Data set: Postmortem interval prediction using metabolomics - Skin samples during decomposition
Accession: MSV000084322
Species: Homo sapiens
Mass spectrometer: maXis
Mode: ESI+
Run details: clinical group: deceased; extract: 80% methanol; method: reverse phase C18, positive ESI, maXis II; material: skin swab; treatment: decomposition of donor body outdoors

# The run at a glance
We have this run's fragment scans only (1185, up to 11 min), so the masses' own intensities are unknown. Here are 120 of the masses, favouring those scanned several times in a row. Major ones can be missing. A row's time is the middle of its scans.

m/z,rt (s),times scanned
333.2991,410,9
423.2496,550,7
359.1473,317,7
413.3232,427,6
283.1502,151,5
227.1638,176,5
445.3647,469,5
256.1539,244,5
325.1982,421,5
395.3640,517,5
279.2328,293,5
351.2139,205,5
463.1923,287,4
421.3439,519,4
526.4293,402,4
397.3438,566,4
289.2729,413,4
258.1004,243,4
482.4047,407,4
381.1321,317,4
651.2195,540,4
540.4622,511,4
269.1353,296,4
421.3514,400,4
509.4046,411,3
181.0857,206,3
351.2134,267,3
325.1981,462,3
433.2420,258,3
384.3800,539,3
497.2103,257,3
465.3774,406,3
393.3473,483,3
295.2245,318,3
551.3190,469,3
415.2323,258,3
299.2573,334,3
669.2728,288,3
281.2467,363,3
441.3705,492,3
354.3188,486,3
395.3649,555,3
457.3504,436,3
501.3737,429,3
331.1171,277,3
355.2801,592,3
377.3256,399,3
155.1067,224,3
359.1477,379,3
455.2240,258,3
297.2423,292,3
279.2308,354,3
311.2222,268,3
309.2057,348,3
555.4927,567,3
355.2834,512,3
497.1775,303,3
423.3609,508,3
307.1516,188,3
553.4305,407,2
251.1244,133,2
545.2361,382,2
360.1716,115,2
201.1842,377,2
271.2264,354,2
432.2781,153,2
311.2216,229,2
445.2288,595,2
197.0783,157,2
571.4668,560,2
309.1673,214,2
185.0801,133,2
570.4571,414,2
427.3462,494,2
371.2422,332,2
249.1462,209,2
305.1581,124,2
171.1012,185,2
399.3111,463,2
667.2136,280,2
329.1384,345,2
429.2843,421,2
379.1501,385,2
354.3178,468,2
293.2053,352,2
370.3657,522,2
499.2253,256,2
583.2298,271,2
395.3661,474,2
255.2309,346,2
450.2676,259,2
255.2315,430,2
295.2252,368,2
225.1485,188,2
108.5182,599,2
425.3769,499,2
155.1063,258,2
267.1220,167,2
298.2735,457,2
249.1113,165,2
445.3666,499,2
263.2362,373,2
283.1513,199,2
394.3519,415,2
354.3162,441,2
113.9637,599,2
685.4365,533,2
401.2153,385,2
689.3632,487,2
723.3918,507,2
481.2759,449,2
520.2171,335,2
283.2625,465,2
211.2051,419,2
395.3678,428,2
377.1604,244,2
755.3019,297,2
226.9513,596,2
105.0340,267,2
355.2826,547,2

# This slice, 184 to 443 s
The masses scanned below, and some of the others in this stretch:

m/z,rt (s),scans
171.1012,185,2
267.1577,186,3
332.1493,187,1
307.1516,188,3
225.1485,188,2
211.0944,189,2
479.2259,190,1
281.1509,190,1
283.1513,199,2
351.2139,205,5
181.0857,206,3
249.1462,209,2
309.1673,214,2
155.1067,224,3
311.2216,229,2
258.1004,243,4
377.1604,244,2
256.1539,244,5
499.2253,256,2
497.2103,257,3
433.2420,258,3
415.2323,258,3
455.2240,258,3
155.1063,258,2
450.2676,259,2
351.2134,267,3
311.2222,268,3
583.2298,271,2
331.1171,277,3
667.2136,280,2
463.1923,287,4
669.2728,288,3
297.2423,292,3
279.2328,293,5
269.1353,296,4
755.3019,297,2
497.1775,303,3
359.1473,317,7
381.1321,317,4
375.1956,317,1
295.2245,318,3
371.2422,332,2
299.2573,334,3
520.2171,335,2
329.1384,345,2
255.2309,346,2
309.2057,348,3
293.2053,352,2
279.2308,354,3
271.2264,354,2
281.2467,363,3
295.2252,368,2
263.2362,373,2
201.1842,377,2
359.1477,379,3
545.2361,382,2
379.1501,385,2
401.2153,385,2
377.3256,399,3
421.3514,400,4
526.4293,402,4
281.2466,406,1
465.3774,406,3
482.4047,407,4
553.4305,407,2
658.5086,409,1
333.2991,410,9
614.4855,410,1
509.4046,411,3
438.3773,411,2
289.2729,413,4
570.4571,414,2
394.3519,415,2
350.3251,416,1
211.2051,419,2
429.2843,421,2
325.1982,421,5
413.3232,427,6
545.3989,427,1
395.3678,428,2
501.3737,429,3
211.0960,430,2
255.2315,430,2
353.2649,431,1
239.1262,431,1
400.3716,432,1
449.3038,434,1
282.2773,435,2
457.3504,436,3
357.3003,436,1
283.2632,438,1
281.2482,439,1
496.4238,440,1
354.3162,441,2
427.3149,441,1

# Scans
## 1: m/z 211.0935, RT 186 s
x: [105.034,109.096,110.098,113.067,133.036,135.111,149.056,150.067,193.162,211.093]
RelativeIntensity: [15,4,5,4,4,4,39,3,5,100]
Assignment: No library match. Formula: undetermined. Small ions: 135.111 C5H15N2O2+, 110.098 C7H12N+.

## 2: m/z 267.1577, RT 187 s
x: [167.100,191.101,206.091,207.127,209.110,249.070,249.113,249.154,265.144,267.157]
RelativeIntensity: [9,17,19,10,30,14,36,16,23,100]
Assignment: Ion formula probably C15H23O4+. A better scan would help confirm this.

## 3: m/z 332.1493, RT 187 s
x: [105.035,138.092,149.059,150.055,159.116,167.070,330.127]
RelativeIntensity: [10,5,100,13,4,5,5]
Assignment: Ion C18H22NO5+, likely [M+H]+ of C18H21NO5; structure open.
Fragment ions: 105.035 = C7H5O+; 138.092 = C8H12NO+; 149.059 = C9H9O2+; 150.055 = C8H8NO2+; 159.116 = C12H15+; 167.070 = C9H11O3+

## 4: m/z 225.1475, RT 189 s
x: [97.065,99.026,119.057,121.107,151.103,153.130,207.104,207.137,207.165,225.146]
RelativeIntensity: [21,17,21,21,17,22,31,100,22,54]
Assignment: Ion formula C13H21O3+; adduct and structure open. A better scan would help confirm this.

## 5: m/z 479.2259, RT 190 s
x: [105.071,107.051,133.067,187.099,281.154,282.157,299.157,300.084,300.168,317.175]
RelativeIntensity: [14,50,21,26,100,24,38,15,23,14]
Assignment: Ion formula probably C25H35O9+. A better scan would help confirm this. Some main peaks are unassigned, so the spectrum may be mixed.

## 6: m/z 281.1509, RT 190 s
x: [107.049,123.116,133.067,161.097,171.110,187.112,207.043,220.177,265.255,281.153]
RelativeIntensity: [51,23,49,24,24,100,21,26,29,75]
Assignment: Ion formula probably C19H21O2+. A better scan would help confirm this.

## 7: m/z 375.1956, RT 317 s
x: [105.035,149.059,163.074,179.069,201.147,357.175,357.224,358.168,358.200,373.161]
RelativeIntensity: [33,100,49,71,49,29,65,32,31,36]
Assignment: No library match. Formula: undetermined. Losses from the precursor: NH3 to 358.168.

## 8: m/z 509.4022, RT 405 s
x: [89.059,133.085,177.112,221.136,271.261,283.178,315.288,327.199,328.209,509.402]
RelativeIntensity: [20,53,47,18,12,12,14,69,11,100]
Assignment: Ion formula probably C27H57O8+. A better scan would help confirm this.
Fragment ions: 271.261 = C17H35O2+; 283.178 = C12H27O7+; 315.288 = C19H39O3+; 327.199 = C14H31O8+; 509.402 = C27H57O8+ (precursor)
Possible structures for C27H56O8 [M+H]+ (probability): CC(C)CCCCCCCCCCOCCOCCOCCOCCOCCOCCOCCO, p=5%; CCCCCCCCCCCCCOCCOCCOCCOCCOCCOCCOCCO, p=4%; CCCCCCCC(CCCCC)OCCOCCOCCOCCOCCOCCOCCO, p=4%; CCCCCCCOCCOCCOCCOCCOCCOCCOCCOCCCCCC, p=3%; CCCCCCCCC(CCCC)OCCOCCOCCOCCOCCOCCOCCO, p=3%; not listed, p=81%

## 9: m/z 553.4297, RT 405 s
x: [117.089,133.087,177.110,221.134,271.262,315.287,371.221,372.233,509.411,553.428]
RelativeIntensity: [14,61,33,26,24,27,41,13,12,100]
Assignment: Ion formula probably C29H61O9+.

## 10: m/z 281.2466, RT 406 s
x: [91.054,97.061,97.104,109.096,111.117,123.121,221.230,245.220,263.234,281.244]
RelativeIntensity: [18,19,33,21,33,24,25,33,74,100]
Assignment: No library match. Formula: undetermined. Small ions: 111.117 C8H15+.

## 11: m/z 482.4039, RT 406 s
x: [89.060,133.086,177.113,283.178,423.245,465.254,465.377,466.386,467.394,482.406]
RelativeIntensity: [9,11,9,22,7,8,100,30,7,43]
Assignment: Ion C25H56NO7+, likely [M+NH4]+ of C25H52O7; structure open.
Fragment ions: 283.178 = C12H27O7+; 465.377 = C25H53O7+ (loss of NH3); 482.406 = C25H56NO7+ (precursor)
Possible structures for C25H52O7 [M+NH4]+ (probability): CCCCCCCCCCCCCOCCOCCOCCOCCOCCOCCO, p=33%; CC(C)CCCCCCCCCCOCCOCCOCCOCCOCCOCCO, p=15%; not listed, p=52%

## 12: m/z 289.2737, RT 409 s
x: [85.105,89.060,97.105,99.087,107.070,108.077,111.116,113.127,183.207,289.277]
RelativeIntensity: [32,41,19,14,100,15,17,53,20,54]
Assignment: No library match. Formula: undetermined. Small ions: 89.060 C4H9O2+.

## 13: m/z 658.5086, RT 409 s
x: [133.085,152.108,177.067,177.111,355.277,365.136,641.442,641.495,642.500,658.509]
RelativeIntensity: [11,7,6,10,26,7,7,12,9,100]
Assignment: Ion formula probably C33H72NO11+. A better scan would help confirm this.

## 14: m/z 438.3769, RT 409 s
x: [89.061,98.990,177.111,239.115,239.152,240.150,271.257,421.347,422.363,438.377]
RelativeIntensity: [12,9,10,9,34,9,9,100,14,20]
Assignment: Ion formula probably C23H52NO6+. A better scan would help confirm this.

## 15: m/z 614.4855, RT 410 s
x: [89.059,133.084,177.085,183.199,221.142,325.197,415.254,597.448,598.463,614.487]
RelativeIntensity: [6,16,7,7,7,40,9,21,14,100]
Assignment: Ion formula probably C31H68NO10+. A better scan would help confirm this.

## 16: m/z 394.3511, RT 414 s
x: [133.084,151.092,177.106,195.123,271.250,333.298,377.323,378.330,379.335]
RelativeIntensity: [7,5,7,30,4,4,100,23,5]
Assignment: Ion C21H48NO5+, likely [M+NH4]+ of C21H44O5; structure open. A better scan would help confirm this.
Fragment ions: 195.123 = C8H19O5+; 333.298 = C19H41O4+ (loss of C2H7NO); 377.323 = C21H45O5+ (loss of NH3)

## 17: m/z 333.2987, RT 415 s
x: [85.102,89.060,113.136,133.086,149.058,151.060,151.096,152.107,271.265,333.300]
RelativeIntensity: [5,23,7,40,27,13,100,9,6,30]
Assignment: Tentatively 2-[2-(2-tridecoxyethoxy)ethoxy]ethanol, CCCCCCCCCCCCCOCCOCCOCCO or a related isomer (C19H40O4, [M+H]+).
Fragment ions: 85.102 = C6H13+; 151.096 = C6H15O4+; 271.265 = C17H35O2+ (loss of C2H6O2); 333.300 = C19H41O4+ (precursor)
Possible structures for C19H40O4 [M+H]+ (probability): 2-[2-(2-tridecoxyethoxy)ethoxy]ethanol, CCCCCCCCCCCCCOCCOCCOCCO, p=41%; not listed, p=59%

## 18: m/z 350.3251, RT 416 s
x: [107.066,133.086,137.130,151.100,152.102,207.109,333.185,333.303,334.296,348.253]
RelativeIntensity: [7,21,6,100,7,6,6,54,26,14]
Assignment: Ion formula probably C19H44NO4+. A better scan would help confirm this.

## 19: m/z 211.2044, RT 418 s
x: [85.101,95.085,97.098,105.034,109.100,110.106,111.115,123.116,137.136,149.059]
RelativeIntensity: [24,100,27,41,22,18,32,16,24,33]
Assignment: Ion formula C14H27O+; adduct and structure open. A better scan would help confirm this.
Fragment ions: 85.101 = C6H13+; 95.085 = C7H11+; 109.100 = C8H13+; 111.115 = C8H15+; 123.116 = C9H15+ (loss of C5H12O)

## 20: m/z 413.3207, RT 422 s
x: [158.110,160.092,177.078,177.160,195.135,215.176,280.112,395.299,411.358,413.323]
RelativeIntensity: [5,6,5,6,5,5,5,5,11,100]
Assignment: Ion formula probably C24H45O5+. A better scan would help confirm this.

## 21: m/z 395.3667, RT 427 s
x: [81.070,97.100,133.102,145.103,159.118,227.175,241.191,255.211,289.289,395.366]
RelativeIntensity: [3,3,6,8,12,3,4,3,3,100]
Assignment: Ion formula probably C29H47+. Likely class: Steroids and steroid derivatives.
Fragment ions: 81.070 = C6H9+; 97.100 = C7H13+; 133.102 = C10H13+; 145.103 = C11H13+; 159.118 = C12H15+; 255.211 = C19H27+; 289.289 = C21H37+; 395.366 = C29H47+ (precursor)
Possible structures (probability): Ikshusterol, CCC(CCC(C)C1CCC2C3C(O)C=C4CC(O)CCC4(C)C3CCC12C)C(C)C as [M+H-2H2O]+, p=19%; Stigmast-4-ene-3,6-diol, CCC(CCC(C)C1CCC2C3CC(O)C4=CC(O)CCC4(C)C3CCC12C)C(C)C as [M+H-2H2O]+, p=4%; CCC(CCC(C)C1CCC2C3C=CC4=CC=CCC4(C)C3CCC12C)C(C)C as [M+H]+, p=4%; not listed, p=73%

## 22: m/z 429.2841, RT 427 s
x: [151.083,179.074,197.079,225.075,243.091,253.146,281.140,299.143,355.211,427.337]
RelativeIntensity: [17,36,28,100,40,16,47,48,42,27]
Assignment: Ion formula probably C23H41O7+. A better scan would help confirm this. Some main peaks are unassigned, so the spectrum may be mixed.

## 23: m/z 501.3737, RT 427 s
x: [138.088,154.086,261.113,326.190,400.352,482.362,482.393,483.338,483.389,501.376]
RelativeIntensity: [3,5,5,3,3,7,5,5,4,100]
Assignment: Ion formula probably C26H54NaO7+. Another ion of the same compound would help confirm this.

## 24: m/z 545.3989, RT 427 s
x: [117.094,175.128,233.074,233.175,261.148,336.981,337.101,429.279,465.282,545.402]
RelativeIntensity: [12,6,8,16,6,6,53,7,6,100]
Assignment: Ion formula probably C28H58NaO8+. Another ion of the same compound would help confirm this.

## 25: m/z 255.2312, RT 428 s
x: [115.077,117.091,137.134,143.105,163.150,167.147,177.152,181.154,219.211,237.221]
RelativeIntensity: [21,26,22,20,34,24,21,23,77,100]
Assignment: Ion formula C16H31O2+; adduct and structure open.

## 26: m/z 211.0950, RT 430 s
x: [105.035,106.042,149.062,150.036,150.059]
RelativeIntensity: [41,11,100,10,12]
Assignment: Ion formula C11H15O4+; adduct and structure open. A better scan would help confirm this. Some main peaks are unassigned, so the spectrum may be mixed.

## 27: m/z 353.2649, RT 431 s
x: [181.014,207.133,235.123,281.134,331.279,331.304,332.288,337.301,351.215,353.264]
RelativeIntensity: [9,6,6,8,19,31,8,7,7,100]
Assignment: Ion formula C19H38NaO4+; adduct and structure open. Another ion of the same compound would help confirm this.

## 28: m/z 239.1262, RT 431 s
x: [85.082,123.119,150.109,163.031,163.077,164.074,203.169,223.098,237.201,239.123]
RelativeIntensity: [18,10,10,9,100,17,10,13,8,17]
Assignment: Ion C13H19O4+, likely [M+H]+ of C13H18O4; structure open. A better scan would help confirm this.
Fragment ions: 163.077 = C10H11O2+ (loss of C3H8O2); 223.098 = C12H15O4+ (loss of CH4)
Possible structures for C13H18O4 [M+H]+ (probability): 1-(2-hydroxypropoxy)propan-2-yl benzoate, CC(O)COCC(C)OC(=O)c1ccccc1, p=29%; 3-(3-hydroxypropoxy)propyl benzoate, O=C(OCCCOCCCO)c1ccccc1, p=10%; 2-(2-hydroxypropoxy)propyl benzoate, CC(O)COC(C)COC(=O)c1ccccc1, p=5%; 1-(1-hydroxypropan-2-yloxy)propan-2-yl benzoate, CC(CO)OCC(C)OC(=O)c1ccccc1, p=5%; 2-(1-hydroxypropan-2-yloxy)propyl benzoate, CC(CO)OC(C)COC(=O)c1ccccc1, p=3%; not listed, p=48%

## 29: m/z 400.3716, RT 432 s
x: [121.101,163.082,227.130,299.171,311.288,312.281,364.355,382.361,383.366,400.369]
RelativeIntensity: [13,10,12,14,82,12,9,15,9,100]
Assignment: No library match. Formula: undetermined. Losses from the precursor: H2O to 382.361, 2 H2O to 364.355.

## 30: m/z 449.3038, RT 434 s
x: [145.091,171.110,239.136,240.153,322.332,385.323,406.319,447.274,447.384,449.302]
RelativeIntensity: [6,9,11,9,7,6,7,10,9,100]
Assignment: Ion formula probably C28H42NaO3+. Another ion of the same compound would help confirm this.

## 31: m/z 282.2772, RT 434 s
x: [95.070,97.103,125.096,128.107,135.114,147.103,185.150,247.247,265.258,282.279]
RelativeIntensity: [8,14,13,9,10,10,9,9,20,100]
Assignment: Ion C18H36NO+, likely [M+H]+ of C18H35NO; structure open.

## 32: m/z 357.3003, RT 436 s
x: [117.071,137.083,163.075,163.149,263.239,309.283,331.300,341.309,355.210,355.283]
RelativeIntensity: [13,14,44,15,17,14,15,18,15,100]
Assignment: Ion formula probably C21H41O4+.

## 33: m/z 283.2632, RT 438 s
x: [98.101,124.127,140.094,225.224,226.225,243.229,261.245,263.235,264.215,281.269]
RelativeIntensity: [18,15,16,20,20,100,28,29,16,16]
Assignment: Ion formula probably C18H35O2+. Some main peaks are unassigned, so the spectrum may be mixed.

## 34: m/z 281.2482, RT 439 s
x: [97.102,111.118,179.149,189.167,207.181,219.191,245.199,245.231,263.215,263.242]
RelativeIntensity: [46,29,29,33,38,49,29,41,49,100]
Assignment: Ion formula probably C18H33O2+. Some main peaks are unassigned, so the spectrum may be mixed.

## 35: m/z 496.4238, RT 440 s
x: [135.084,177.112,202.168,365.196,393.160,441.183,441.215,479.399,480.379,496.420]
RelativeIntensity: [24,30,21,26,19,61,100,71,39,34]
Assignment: Ion formula probably C26H58NO7+. A better scan would help confirm this. Some main peaks are unassigned, so the spectrum may be mixed.

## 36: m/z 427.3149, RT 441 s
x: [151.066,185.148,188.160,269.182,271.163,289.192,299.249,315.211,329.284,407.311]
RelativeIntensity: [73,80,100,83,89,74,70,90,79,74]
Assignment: Ion formula probably C28H43O3+. A better scan would help confirm this.

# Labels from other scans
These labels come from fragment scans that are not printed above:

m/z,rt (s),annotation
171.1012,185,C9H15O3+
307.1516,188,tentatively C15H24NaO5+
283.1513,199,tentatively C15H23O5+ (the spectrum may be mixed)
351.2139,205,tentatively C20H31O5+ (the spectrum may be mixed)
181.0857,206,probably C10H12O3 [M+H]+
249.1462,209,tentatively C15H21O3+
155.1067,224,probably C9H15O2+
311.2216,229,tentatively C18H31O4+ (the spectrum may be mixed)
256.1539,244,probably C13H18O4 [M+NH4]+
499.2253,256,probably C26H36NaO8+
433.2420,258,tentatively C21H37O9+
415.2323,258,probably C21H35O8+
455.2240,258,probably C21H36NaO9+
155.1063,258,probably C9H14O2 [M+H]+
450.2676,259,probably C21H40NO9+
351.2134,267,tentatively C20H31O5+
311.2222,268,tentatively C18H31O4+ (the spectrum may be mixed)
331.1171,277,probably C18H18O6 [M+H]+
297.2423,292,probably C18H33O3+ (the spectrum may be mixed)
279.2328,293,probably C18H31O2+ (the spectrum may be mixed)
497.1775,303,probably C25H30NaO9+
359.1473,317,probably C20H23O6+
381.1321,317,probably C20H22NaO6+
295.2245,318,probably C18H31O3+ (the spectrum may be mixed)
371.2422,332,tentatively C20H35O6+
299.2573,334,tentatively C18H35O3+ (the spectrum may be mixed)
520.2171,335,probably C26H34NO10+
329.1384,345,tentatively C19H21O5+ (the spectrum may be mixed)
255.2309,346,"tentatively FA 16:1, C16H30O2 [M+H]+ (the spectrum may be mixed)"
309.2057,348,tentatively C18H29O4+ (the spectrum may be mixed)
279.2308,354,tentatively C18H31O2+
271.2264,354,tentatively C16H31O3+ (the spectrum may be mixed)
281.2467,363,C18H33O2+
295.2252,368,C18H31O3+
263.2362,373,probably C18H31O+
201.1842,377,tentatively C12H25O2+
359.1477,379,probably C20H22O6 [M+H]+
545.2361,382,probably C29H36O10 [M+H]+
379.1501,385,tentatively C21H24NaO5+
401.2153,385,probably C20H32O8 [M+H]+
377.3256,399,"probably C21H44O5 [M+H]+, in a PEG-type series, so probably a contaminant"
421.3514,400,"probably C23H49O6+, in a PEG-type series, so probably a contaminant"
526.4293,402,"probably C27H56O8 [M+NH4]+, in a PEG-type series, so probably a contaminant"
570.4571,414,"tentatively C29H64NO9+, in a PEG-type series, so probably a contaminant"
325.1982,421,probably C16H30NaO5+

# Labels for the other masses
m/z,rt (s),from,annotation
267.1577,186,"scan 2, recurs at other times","tentatively C15H23O4+ (perhaps background, or a peak's tail)"
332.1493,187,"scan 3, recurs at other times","probably C18H21NO5 [M+H]+ (perhaps background, or a peak's tail)"
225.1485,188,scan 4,probably C13H21O3+
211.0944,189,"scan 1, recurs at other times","unknown (perhaps background, or a peak's tail)"
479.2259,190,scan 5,tentatively C25H35O9+ (the spectrum may be mixed)
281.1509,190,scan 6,tentatively C19H21O2+
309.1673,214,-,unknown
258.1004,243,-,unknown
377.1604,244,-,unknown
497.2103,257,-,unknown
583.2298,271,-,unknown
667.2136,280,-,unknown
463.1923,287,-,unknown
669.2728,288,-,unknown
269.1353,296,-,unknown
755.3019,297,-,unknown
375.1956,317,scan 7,unknown
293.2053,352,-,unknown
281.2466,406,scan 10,unknown
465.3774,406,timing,"probably [M+H]+ of the molecule that gives 482.4047 (C25H52O7), in a PEG-type series, so probably a contaminant"
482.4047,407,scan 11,"probably C25H52O7 [M+NH4]+, in a PEG-type series, so probably a contaminant"
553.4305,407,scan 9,"tentatively C29H61O9+, in a PEG-type series, so probably a contaminant"
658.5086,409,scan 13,"tentatively C33H72NO11+, in a PEG-type series, so probably a contaminant"
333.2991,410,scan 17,"tentatively 2-[2-(2-tridecoxyethoxy)ethoxy]ethanol or an isomer, C19H40O4 [M+H]+, usually a lab contaminant"
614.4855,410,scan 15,"tentatively C31H68NO10+, in a PEG-type series, so probably a contaminant"
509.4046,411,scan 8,"tentatively C27H57O8+, in a PEG-type series, so probably a contaminant"
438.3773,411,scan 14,"tentatively C23H52NO6+, in a PEG-type series, so probably a contaminant"
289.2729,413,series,"probably a PEG-type polymer or detergent, in a series with steps of C2H4O"
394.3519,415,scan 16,"probably C21H44O5 [M+NH4]+, in a PEG-type series, so probably a contaminant"
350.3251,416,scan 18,"tentatively C19H44NO4+, in a PEG-type series, so probably a contaminant"
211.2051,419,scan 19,probably C14H27O+
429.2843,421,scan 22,tentatively C23H41O7+ (the spectrum may be mixed)
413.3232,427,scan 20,tentatively C24H45O5+
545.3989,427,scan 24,tentatively C28H58NaO8+
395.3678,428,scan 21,tentatively C29H47+
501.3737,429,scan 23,tentatively C26H54NaO7+
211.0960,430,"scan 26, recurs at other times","probably C11H15O4+ (the spectrum may be mixed) (perhaps background, or a peak's tail)"
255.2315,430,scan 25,probably C16H31O2+
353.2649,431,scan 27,probably C19H38NaO4+
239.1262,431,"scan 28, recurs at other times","probably C13H18O4 [M+H]+ (perhaps background, or a peak's tail)"
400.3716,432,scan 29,unknown
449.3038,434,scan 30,tentatively C28H42NaO3+
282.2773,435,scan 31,probably C18H35NO [M+H]+
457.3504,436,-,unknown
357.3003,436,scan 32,tentatively C21H41O4+
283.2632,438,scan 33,tentatively C18H35O2+ (the spectrum may be mixed)
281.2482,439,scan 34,tentatively C18H33O2+ (the spectrum may be mixed)
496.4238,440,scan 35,tentatively C26H58NO7+ (the spectrum may be mixed)
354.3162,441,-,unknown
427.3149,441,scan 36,tentatively C28H43O3+

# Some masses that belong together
- At 407 s, 2 masses probably come from one molecule, C25H52O7, in a PEG-type series, so probably a contaminant: 482.4047 [M+NH4]+ and 465.3774 [M+H]+.